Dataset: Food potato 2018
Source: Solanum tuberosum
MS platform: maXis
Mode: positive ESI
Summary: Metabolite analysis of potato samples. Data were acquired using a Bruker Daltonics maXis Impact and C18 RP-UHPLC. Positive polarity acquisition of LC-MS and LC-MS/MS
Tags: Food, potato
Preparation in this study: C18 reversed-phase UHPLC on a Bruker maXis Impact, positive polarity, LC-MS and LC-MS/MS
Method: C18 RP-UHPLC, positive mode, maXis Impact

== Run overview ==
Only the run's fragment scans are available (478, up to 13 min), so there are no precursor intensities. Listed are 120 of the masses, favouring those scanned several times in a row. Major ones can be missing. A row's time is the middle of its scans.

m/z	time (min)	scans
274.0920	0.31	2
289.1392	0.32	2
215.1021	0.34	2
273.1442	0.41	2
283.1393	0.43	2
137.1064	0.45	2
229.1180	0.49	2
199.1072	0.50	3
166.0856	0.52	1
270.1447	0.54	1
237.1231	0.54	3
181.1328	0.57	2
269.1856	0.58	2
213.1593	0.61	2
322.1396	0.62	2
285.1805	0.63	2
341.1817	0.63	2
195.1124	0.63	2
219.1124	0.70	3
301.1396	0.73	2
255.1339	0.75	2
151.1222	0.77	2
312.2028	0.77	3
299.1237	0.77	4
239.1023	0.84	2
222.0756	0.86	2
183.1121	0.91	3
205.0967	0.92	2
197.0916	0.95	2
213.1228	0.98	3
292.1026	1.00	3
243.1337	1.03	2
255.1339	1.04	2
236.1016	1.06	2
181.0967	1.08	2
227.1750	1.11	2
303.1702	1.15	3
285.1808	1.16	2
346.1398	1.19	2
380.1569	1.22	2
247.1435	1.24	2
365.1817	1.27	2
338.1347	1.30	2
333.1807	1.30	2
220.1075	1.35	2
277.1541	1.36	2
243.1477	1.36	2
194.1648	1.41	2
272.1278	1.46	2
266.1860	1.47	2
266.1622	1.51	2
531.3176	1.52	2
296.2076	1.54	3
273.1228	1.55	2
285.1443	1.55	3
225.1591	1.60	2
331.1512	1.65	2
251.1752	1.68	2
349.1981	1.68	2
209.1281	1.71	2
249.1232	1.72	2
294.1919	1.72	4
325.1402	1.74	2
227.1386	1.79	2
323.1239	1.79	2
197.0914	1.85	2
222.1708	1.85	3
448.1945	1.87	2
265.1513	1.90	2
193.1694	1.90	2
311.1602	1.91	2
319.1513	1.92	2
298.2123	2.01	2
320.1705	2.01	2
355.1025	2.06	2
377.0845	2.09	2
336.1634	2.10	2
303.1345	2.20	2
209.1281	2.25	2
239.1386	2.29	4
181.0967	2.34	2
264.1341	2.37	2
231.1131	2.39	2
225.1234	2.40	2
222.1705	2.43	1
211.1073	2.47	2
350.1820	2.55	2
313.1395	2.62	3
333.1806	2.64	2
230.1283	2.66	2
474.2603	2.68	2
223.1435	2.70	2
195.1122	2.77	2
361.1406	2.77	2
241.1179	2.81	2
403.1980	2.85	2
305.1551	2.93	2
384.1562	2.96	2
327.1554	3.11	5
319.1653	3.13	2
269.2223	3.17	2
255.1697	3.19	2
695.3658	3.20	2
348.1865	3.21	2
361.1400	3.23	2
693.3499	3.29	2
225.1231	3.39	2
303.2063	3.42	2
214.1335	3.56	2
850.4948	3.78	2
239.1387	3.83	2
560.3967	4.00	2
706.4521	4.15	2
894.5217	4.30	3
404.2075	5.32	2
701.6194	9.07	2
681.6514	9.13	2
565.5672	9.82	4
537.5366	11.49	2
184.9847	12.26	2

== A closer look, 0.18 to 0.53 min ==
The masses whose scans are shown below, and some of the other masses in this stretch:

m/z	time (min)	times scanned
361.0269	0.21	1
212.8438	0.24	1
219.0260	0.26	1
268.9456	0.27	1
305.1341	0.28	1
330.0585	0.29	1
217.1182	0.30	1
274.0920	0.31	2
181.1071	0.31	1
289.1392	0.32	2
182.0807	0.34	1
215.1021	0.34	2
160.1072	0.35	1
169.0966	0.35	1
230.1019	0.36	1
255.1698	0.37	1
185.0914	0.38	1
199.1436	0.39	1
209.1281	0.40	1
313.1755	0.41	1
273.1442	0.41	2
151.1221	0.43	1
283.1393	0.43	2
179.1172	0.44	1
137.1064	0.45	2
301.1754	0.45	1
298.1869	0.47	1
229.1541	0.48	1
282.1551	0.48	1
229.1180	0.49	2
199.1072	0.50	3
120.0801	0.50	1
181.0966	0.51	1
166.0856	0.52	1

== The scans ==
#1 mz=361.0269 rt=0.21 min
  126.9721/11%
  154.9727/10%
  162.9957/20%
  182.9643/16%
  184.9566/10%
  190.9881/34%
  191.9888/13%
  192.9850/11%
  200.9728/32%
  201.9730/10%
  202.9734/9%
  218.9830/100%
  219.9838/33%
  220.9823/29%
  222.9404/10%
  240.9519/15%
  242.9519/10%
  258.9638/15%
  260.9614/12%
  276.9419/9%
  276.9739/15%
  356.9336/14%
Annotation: Likely inorganic or metal-containing ion. Confidence 0.80.

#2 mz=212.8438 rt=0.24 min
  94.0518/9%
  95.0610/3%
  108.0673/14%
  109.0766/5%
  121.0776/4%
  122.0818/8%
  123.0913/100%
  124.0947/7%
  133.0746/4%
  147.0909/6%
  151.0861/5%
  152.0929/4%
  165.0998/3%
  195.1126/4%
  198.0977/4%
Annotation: Formula: undetermined. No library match.

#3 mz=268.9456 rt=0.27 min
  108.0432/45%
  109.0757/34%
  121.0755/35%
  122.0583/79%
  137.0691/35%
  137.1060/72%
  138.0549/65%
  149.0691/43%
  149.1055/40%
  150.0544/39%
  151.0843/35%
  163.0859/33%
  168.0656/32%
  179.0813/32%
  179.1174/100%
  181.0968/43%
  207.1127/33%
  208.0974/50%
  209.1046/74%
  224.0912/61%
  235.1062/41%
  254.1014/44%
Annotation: Formula: undetermined. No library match.

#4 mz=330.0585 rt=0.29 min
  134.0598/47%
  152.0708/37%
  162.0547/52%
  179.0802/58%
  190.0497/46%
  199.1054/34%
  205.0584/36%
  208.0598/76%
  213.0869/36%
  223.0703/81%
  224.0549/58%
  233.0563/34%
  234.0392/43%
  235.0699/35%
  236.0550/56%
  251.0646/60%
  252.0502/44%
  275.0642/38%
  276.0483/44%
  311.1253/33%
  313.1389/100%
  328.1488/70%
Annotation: Likely metal adduct ion. Confidence 0.59.

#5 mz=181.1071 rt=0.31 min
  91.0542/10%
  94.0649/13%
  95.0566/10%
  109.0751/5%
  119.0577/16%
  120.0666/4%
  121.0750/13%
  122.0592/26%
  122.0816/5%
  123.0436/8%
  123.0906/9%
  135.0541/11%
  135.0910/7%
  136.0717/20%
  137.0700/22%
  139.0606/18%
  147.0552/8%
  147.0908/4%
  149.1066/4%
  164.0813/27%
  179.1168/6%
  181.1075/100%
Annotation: C8H13N4O+; most likely C8H12N4O as [M+H]+. No structure assigned. Confidence 0.81.
Peak formulas, by exact mass:
94.0649 C6H8N+ loss of C2H5N3O
109.0751 C6H9N2+ loss of C2H4N2O
121.0750 C7H9N2+ loss of CH4N2O
122.0592 C7H8NO+ loss of CH5N3
123.0906 C7H11N2+ loss of CH2N2O
135.0541 C7H7N2O+ loss of CH6N2
137.0700 C7H9N2O+ loss of CH4N2
139.0606 C5H7N4O+ loss of C3H6
164.0813 C8H10N3O+ loss of NH3
181.1075 C8H13N4O+ precursor

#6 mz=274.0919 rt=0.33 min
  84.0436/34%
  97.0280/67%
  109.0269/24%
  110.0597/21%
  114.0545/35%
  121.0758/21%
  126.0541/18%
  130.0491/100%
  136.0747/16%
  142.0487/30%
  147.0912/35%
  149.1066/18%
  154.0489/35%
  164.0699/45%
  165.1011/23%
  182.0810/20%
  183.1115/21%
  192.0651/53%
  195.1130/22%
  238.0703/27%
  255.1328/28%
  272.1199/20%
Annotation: Tentative composition C11H16NO7+. A better scan would help confirm this. Confidence 0.77.
Peak formulas, by exact mass:
84.0436 C4H6NO+
97.0280 C5H5O2+
109.0269 C6H5O2+
110.0597 C6H8NO+
114.0545 C5H8NO2+
126.0541 C6H8NO2+
130.0491 C5H8NO3+
136.0747 C8H10NO+
142.0487 C6H8NO3+
154.0489 C7H8NO3+
164.0699 C9H10NO2+
182.0810 C9H12NO3+ loss of C2H4O4
192.0651 C10H10NO3+
238.0703 C11H12NO5+ loss of 2 H2O

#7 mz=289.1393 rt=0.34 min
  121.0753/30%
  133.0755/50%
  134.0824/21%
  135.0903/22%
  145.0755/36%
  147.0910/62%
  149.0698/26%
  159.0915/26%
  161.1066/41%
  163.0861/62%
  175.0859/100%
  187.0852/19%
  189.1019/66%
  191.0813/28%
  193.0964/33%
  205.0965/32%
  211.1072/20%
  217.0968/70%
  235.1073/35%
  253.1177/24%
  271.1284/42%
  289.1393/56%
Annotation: C12H21N2O6+; most likely C12H20N2O6 as [M+H]+. No structure assigned. Confidence 1.00. Likely class: Diazines.
Peak formulas, by exact mass:
121.0753 C7H9N2+
133.0755 C8H9N2+
145.0755 C9H9N2+
149.0698 C8H9N2O+
159.0915 C10H11N2+
161.1066 C10H13N2+
163.0861 C9H11N2O+
175.0859 C10H11N2O+
187.0852 C11H11N2O+
189.1019 C11H13N2O+
191.0813 C10H11N2O2+
193.0964 C10H13N2O2+
205.0965 C11H13N2O2+
211.1072 C10H15N2O3+ loss of C2H6O3
217.0968 C12H13N2O2+
235.1073 C12H15N2O3+ loss of 3 H2O
253.1177 C12H17N2O4+ loss of 2 H2O
271.1284 C12H19N2O5+ loss of H2O
289.1393 C12H21N2O6+ precursor
Possible structures for C12H20N2O6 [M+H]+ (probability):
4-[6-(2,3,4-trihydroxybutyl)pyrazin-2-yl]butane-1,2,3-triol, OCC(O)C(O)Cc1cncc(CC(O)C(O)CO)n1 0.09
4-[5-(2,3,4-trihydroxybutyl)pyrazin-2-yl]butane-1,2,3-triol, OCC(O)C(O)Cc1cnc(CC(O)C(O)CO)cn1 (in silico) 0.06
something else 0.85

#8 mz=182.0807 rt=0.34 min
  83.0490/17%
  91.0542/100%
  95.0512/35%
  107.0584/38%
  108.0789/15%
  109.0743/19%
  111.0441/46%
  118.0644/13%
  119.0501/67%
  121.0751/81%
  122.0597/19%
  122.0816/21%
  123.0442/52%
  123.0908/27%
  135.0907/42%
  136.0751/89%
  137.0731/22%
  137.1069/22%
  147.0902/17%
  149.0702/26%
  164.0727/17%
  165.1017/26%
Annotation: Composition C9H12NO3+; not identified further.

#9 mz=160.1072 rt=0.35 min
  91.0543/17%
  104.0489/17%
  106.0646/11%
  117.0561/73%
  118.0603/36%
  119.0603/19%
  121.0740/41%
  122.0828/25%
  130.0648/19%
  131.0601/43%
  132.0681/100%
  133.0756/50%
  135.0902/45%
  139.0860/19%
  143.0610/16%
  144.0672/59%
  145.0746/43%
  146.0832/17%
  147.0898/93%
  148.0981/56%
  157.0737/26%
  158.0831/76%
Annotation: Formula: undetermined. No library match.

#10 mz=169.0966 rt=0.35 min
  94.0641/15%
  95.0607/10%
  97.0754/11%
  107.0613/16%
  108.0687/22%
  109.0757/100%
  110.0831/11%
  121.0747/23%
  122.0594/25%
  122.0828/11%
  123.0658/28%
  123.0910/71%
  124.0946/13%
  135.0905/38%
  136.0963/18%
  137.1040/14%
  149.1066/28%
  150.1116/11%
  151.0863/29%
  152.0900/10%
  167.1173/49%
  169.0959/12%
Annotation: Composition C8H13N2O2+; not identified further. Confidence 1.00.
Peak formulas, by exact mass:
94.0641 C6H8N+ loss of C2H5NO2
95.0607 C5H7N2+ loss of C3H6O2
97.0754 C5H9N2+ loss of C3H4O2
107.0613 C6H7N2+ loss of C2H6O2
109.0757 C6H9N2+ loss of C2H4O2
121.0747 C7H9N2+ loss of CH4O2
122.0594 C7H8NO+ loss of CH5NO
123.0910 C7H11N2+ loss of CH2O2
151.0863 C8H11N2O+ loss of H2O
169.0959 C8H13N2O2+ precursor

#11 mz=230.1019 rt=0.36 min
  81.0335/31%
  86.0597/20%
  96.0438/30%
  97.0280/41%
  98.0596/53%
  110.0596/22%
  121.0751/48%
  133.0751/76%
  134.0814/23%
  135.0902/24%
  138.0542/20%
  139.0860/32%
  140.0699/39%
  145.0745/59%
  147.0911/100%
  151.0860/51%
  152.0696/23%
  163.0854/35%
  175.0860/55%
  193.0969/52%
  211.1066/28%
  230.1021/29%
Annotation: Tentative composition C10H16NO5+. The call may need more than this one scan.

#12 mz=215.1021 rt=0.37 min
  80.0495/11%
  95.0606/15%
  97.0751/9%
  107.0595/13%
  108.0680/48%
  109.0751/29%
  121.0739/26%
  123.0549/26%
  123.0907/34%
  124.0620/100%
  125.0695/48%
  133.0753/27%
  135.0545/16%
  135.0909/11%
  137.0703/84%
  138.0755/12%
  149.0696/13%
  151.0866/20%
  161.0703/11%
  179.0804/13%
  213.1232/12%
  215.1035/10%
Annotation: C9H15N2O4+; most likely C9H14N2O4 as [M+H]+. No structure assigned. Confidence 0.97.
Peak formulas, by exact mass:
80.0495 C5H6N+
95.0606 C5H7N2+
97.0751 C5H9N2+
107.0595 C6H7N2+
109.0751 C6H9N2+
121.0739 C7H9N2+ loss of C2H6O4
123.0549 C6H7N2O+ loss of C3H8O3
123.0907 C7H11N2+ loss of C2H4O4
125.0695 C6H9N2O+ loss of C3H6O3
133.0753 C8H9N2+
135.0545 C7H7N2O+
137.0703 C7H9N2O+ loss of C2H6O3
149.0696 C8H9N2O+
151.0866 C8H11N2O+ loss of CH2O2 + H2O
161.0703 C9H9N2O+ loss of 3 H2O
179.0804 C9H11N2O2+ loss of 2 H2O
215.1035 C9H15N2O4+ precursor
Possible structures for C9H14N2O4 [M+H]+ (probability):
1-(5-methylpyrazin-2-yl)butane-1,2,3,4-tetrol, Cc1cnc(C(O)C(O)C(O)CO)cn1 0.05
1-(6-methylpyrazin-2-yl)butane-1,2,3,4-tetrol, Cc1cncc(C(O)C(O)C(O)CO)n1 0.05
something else 0.90

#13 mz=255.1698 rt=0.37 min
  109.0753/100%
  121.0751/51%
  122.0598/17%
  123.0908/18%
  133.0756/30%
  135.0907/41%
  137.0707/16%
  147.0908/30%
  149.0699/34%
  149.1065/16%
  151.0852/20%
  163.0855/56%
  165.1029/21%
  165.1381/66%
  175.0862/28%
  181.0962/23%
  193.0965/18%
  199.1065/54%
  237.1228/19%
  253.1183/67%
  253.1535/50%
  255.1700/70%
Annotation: Precursor loses C4H8 to 199.1065. By mass alone: 165.1381 C10H17N2+. Formula: undetermined. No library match.

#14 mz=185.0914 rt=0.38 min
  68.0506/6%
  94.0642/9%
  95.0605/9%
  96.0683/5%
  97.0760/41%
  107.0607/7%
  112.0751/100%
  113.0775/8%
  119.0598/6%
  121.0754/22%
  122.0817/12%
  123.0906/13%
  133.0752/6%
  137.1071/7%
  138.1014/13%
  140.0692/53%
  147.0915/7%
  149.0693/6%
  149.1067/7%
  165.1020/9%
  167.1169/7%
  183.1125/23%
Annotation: C8H13N2O3+; most likely C8H12N2O3 as [M+H]+. No structure assigned. Confidence 0.83.
Peak formulas, by exact mass:
68.0506 C4H6N+
94.0642 C6H8N+ loss of C2H5NO3
95.0605 C5H7N2+ loss of C3H6O3
97.0760 C5H9N2+ loss of C3H4O3
107.0607 C6H7N2+ loss of C2H6O3
112.0751 C6H10NO+ loss of C2H3NO2
119.0598 C7H7N2+
121.0754 C7H9N2+ loss of CH2O2 + H2O
123.0906 C7H11N2+ loss of CH2O3
140.0692 C7H10NO2+ loss of CH3NO
149.0693 C8H9N2O+ loss of 2 H2O
Possible structures for C8H12N2O3 [M+H]+ (probability):
2,3-dioxo-3-piperidin-4-ylpropanamide, NC(=O)C(=O)C(=O)C1CCNCC1 0.14
something else 0.86

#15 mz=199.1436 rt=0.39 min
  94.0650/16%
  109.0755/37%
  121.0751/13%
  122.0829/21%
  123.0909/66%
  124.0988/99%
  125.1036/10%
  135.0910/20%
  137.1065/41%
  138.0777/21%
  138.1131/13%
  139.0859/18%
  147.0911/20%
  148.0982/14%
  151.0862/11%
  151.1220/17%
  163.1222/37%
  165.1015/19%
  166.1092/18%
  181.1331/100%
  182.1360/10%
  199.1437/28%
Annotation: Composition C10H19N2O2+; not identified further. Confidence 0.99.
Peak formulas, by exact mass:
94.0650 C6H8N+
109.0755 C6H9N2+ loss of C4H10O2
121.0751 C7H9N2+
123.0909 C7H11N2+ loss of C3H8O2
137.1065 C8H13N2+ loss of C2H6O2
139.0859 C7H11N2O+ loss of C3H8O
151.0862 C8H11N2O+
151.1220 C9H15N2+ loss of CH4O2
163.1222 C10H15N2+ loss of 2 H2O
165.1015 C9H13N2O+
181.1331 C10H17N2O+ loss of H2O
199.1437 C10H19N2O2+ precursor

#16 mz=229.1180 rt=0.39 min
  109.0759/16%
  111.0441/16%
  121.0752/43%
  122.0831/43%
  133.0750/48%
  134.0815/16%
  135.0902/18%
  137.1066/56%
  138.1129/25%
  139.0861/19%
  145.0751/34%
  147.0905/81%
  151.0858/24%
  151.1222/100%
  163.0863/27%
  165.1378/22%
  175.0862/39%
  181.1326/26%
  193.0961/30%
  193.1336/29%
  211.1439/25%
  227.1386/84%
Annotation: C10H17N2O4+; most likely C10H16N2O4 as [M+H]+. No structure assigned. Confidence 0.97. Likely class: Diazines.
Peak formulas, by exact mass:
109.0759 C6H9N2+
111.0441 C6H7O2+
121.0752 C7H9N2+
133.0750 C8H9N2+
134.0815 C5H12NO3+ loss of C5H5NO
137.1066 C8H13N2+ loss of C2H4O4
139.0861 C7H11N2O+ loss of C3H6O3
145.0751 C9H9N2+
151.0858 C8H11N2O+ loss of C2H6O3
151.1222 C9H15N2+ loss of CH2O4
163.0863 C9H11N2O+
175.0862 C10H11N2O+ loss of 3 H2O
193.0961 C10H13N2O2+ loss of 2 H2O
Possible structures for C10H16N2O4 [M+H]+ (probability):
1-(5,6-dimethylpyrazin-2-yl)butane-1,2,3,4-tetrol, Cc1ncc(C(O)C(O)C(O)CO)nc1C 0.11
1-(5-ethylpyrazin-2-yl)butane-1,2,3,4-tetrol, CCc1cnc(C(O)C(O)C(O)CO)cn1 0.05
something else 0.84

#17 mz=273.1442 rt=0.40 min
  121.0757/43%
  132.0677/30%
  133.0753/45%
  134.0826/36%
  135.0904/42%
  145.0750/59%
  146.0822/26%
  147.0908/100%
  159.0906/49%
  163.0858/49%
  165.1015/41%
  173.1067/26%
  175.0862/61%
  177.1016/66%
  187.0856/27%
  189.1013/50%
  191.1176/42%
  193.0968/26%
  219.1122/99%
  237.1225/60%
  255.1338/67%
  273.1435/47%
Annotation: C12H21N2O5+; most likely C12H20N2O5 as [M+H]+. No structure assigned. Confidence 0.99.
Peak formulas, by exact mass:
121.0757 C7H9N2+
133.0753 C8H9N2+
145.0750 C9H9N2+
159.0906 C10H11N2+
163.0858 C9H11N2O+
165.1015 C9H13N2O+
173.1067 C11H13N2+
175.0862 C10H11N2O+
177.1016 C10H13N2O+
187.0856 C11H11N2O+
189.1013 C11H13N2O+
191.1176 C11H15N2O+
193.0968 C10H13N2O2+
219.1122 C12H15N2O2+ loss of 3 H2O
237.1225 C12H17N2O3+ loss of 2 H2O
255.1338 C12H19N2O4+ loss of H2O
273.1435 C12H21N2O5+ precursor
Possible structures for C12H20N2O5 [M+H]+ (probability):
4-[5-(3,4-dihydroxybutyl)pyrazin-2-yl]butane-1,2,3-triol, OCC(O)CCc1cnc(CC(O)C(O)CO)cn1 0.18
something else 0.82

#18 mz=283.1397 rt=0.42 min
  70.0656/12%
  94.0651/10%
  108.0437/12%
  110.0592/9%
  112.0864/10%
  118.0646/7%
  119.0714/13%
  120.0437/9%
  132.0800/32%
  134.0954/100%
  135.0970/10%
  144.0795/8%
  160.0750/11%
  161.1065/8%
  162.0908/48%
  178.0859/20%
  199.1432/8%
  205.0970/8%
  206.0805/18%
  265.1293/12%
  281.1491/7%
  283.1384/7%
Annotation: C12H19N4O4+; most likely C12H18N4O4 as [M+H]+. No structure assigned. Confidence 0.93. Likely class: Carboxylic acids and derivatives.
Peak formulas, by exact mass:
70.0656 C4H8N+
94.0651 C6H8N+
108.0437 C6H6NO+
110.0592 C6H8NO+
112.0864 C5H10N3+
118.0646 C8H8N+
120.0437 C7H6NO+
132.0800 C9H10N+
134.0954 C9H12N+
144.0795 C10H10N+
160.0750 C10H10NO+
161.1065 C10H13N2+
162.0908 C10H12NO+
178.0859 C10H12NO2+
199.1432 C10H19N2O2+ loss of C2N2O2
205.0970 C11H13N2O2+ loss of CH6N2O2
206.0805 C11H12NO3+ loss of CH7N3O
265.1293 C12H17N4O3+ loss of H2O
283.1384 C12H19N4O4+ precursor

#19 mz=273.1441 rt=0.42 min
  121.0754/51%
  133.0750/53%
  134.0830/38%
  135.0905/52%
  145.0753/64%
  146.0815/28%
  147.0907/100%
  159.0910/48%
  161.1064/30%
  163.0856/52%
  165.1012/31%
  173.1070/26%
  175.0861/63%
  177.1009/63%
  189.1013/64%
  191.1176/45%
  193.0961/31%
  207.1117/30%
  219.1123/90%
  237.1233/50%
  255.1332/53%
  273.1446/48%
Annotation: C12H21N2O5+; most likely C12H20N2O5 as [M+H]+. No structure assigned. Confidence 0.99. Likely class: Diazines.
Peak formulas, by exact mass:
121.0754 C7H9N2+
133.0750 C8H9N2+
145.0753 C9H9N2+
159.0910 C10H11N2+
161.1064 C10H13N2+
163.0856 C9H11N2O+
165.1012 C9H13N2O+
173.1070 C11H13N2+
175.0861 C10H11N2O+
177.1009 C10H13N2O+
189.1013 C11H13N2O+
191.1176 C11H15N2O+
193.0961 C10H13N2O2+
207.1117 C11H15N2O2+
219.1123 C12H15N2O2+ loss of 3 H2O
237.1233 C12H17N2O3+ loss of 2 H2O
255.1332 C12H19N2O4+ loss of H2O
273.1446 C12H21N2O5+ precursor
Possible structures for C12H20N2O5 [M+H]+ (probability):
4-[5-(3,4-dihydroxybutyl)pyrazin-2-yl]butane-1,2,3-triol, OCC(O)CCc1cnc(CC(O)C(O)CO)cn1 0.18
something else 0.82

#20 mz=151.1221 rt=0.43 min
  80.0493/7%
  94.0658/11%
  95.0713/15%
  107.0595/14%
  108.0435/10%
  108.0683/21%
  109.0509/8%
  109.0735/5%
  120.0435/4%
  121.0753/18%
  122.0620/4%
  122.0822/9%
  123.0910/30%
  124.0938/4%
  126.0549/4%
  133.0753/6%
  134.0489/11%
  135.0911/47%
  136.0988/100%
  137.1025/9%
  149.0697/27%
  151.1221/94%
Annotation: Composition C9H15N2+; not identified further. Confidence 1.00.
Peak formulas, by exact mass:
80.0493 C5H6N+ loss of C4H9N
94.0658 C6H8N+ loss of C3H7N
107.0595 C6H7N2+ loss of C3H8
121.0753 C7H9N2+ loss of C2H6
123.0910 C7H11N2+ loss of C2H4
151.1221 C9H15N2+ precursor

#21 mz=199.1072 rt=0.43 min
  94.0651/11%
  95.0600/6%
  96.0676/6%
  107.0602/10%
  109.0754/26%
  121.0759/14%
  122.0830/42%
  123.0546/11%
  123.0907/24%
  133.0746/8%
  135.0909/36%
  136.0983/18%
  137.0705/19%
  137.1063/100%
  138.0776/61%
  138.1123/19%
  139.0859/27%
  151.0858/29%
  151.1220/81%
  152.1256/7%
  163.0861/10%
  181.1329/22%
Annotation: C9H15N2O3+; most likely C9H14N2O3 as [M+H]+. No structure assigned. Confidence 0.95.
Peak formulas, by exact mass:
94.0651 C6H8N+
95.0600 C5H7N2+
107.0602 C6H7N2+ loss of C3H8O3
109.0754 C6H9N2+ loss of C3H6O3
121.0759 C7H9N2+ loss of C2H6O3
123.0546 C6H7N2O+ loss of C3H8O2
123.0907 C7H11N2+ loss of C2H4O3
133.0746 C8H9N2+
137.0705 C7H9N2O+ loss of C2H6O2
137.1063 C8H13N2+ loss of CH2O3
139.0859 C7H11N2O+ loss of C2H4O2
151.0858 C8H11N2O+ loss of CH4O2
163.0861 C9H11N2O+ loss of 2 H2O

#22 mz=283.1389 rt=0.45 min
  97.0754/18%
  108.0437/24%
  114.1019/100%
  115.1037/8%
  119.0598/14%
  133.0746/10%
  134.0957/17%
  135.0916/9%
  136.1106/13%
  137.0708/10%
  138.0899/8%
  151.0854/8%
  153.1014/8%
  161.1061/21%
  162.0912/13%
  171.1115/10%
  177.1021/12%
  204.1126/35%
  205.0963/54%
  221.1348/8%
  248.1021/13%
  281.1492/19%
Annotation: C12H19N4O4+; most likely C12H18N4O4 as [M+H]+. No structure assigned. A better scan would help confirm this. Confidence 0.87.
Peak formulas, by exact mass:
97.0754 C5H9N2+
108.0437 C6H6NO+
114.1019 C5H12N3+
119.0598 C7H7N2+
133.0746 C8H9N2+
134.0957 C9H12N+
136.1106 C9H14N+
137.0708 C7H9N2O+
138.0899 C8H12NO+
151.0854 C8H11N2O+
153.1014 C8H13N2O+
161.1061 C10H13N2+
162.0912 C10H12NO+
171.1115 C8H15N2O2+
177.1021 C10H13N2O+
204.1126 C11H14N3O+ loss of CH5NO3
205.0963 C11H13N2O2+ loss of CH6N2O2
248.1021 C12H14N3O3+ loss of H2O + NH3

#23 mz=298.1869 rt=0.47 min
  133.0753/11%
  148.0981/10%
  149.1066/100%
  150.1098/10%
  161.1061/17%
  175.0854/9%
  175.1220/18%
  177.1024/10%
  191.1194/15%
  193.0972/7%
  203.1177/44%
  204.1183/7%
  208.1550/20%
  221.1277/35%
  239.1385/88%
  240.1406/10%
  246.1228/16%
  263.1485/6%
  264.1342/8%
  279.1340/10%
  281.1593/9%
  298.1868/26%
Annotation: Tentative composition C13H24N5O3+. Confidence 0.51.
Peak formulas, by exact mass:
133.0753 C8H9N2+
161.1061 C10H13N2+
175.0854 C10H11N2O+
175.1220 C11H15N2+
177.1024 C10H13N2O+
193.0972 C10H13N2O2+
203.1177 C12H15N2O+
208.1550 C10H18N5+ loss of C3H6O3
221.1277 C12H17N2O2+ loss of CH7N3O
239.1385 C12H19N2O3+ loss of CH5N3
263.1485 C13H19N4O2+ loss of H2O + NH3
281.1593 C13H21N4O3+ loss of NH3
298.1868 C13H24N5O3+ precursor

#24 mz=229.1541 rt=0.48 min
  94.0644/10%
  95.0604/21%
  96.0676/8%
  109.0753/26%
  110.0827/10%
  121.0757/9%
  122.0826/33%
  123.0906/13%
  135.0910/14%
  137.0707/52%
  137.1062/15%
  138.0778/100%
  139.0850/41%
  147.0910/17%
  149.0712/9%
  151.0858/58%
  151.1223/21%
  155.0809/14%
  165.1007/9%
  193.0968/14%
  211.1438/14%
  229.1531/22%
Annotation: C11H21N2O3+; most likely C11H20N2O3 as [M+H]+. No structure assigned. A better scan would help confirm this. Confidence 0.87.
Peak formulas, by exact mass:
94.0644 C6H8N+
95.0604 C5H7N2+
109.0753 C6H9N2+
121.0757 C7H9N2+
123.0906 C7H11N2+
137.1062 C8H13N2+ loss of C3H8O3
139.0850 C7H11N2O+ loss of C4H10O2
149.0712 C8H9N2O+
151.0858 C8H11N2O+
151.1223 C9H15N2+ loss of C2H6O3
155.0809 C7H11N2O2+ loss of C4H10O
165.1007 C9H13N2O+
211.1438 C11H19N2O2+ loss of H2O
229.1531 C11H21N2O3+ precursor

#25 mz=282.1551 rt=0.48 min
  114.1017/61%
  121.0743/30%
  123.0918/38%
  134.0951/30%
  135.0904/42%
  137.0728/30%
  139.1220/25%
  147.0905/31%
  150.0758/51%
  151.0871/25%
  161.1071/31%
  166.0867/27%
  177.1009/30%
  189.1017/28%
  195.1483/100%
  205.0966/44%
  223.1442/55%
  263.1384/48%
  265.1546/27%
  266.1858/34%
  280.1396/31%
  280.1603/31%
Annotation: By mass alone: 123.0918 C7H11N2+. Candidate ion formulas, none certain: C12H20N5O3+ 0.16. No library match.

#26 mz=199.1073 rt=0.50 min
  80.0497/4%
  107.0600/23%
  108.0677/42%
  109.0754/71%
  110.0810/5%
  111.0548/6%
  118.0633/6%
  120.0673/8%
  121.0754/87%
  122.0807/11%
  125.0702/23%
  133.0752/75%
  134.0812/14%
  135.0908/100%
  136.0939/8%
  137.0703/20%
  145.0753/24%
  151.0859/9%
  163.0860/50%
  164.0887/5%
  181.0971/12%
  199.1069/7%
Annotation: C9H15N2O3+; most likely C9H14N2O3 as [M+H]+. No structure assigned. Confidence 1.00.
Peak formulas, by exact mass:
80.0497 C5H6N+
107.0600 C6H7N2+ loss of C3H8O3
109.0754 C6H9N2+ loss of C3H6O3
111.0548 C5H7N2O+ loss of C4H8O2
118.0633 C8H8N+
121.0754 C7H9N2+ loss of C2H6O3
125.0702 C6H9N2O+ loss of C3H6O2
133.0752 C8H9N2+
137.0703 C7H9N2O+ loss of C2H6O2
145.0753 C9H9N2+ loss of 3 H2O
151.0859 C8H11N2O+ loss of CH4O2
163.0860 C9H11N2O+ loss of 2 H2O
181.0971 C9H13N2O2+ loss of H2O
199.1069 C9H15N2O3+ precursor
Possible structures for C9H14N2O3 [M+H]+ (probability):
2-Methyl-3-(2',3',4'-trihydroxybutyl)pyrazine, Cc1nccnc1CC(O)C(O)CO 0.36
4-(6-methylpyrazin-2-yl)butane-1,2,3-triol, Cc1cncc(CC(O)C(O)CO)n1 0.17
something else 0.47

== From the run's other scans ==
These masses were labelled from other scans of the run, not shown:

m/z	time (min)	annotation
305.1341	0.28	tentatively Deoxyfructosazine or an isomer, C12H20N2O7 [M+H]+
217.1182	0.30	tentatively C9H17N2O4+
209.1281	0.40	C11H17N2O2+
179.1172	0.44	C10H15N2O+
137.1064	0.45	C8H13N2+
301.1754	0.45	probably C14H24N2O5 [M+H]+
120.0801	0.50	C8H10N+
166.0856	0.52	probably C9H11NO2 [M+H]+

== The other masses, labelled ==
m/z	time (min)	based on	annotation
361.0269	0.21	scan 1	probably an inorganic or metal-containing ion
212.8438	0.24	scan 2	unlabelled
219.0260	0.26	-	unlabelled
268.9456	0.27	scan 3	unlabelled
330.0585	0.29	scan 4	probably a metal adduct ion
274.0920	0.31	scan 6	tentatively C11H16NO7+
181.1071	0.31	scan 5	probably C8H12N4O [M+H]+
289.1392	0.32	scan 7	probably C12H20N2O6 [M+H]+
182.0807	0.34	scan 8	probably C9H12NO3+
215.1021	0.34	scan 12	probably C9H14N2O4 [M+H]+
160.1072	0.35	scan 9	unlabelled
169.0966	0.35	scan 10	C8H13N2O2+
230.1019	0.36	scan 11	tentatively C10H16NO5+
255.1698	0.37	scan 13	unlabelled
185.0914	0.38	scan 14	probably C8H12N2O3 [M+H]+
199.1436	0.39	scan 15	C10H19N2O2+
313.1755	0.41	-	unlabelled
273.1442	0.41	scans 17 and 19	probably C12H20N2O5 [M+H]+
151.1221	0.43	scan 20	C9H15N2+
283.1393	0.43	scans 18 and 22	probably C12H18N4O4 [M+H]+
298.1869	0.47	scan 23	tentatively C13H24N5O3+
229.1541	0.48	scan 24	probably C11H20N2O3 [M+H]+
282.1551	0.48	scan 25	unlabelled
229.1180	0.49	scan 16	probably C10H16N2O4 [M+H]+
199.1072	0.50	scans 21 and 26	probably C9H14N2O3 [M+H]+
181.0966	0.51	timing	probably [M+H-H2O]+ of the molecule that gives 199.1072 (C9H14N2O3)

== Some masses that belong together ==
- At 0.50 min, 2 masses probably come from one molecule, C9H14N2O3: 199.1072 [M+H]+ and 181.0966 [M+H-H2O]+.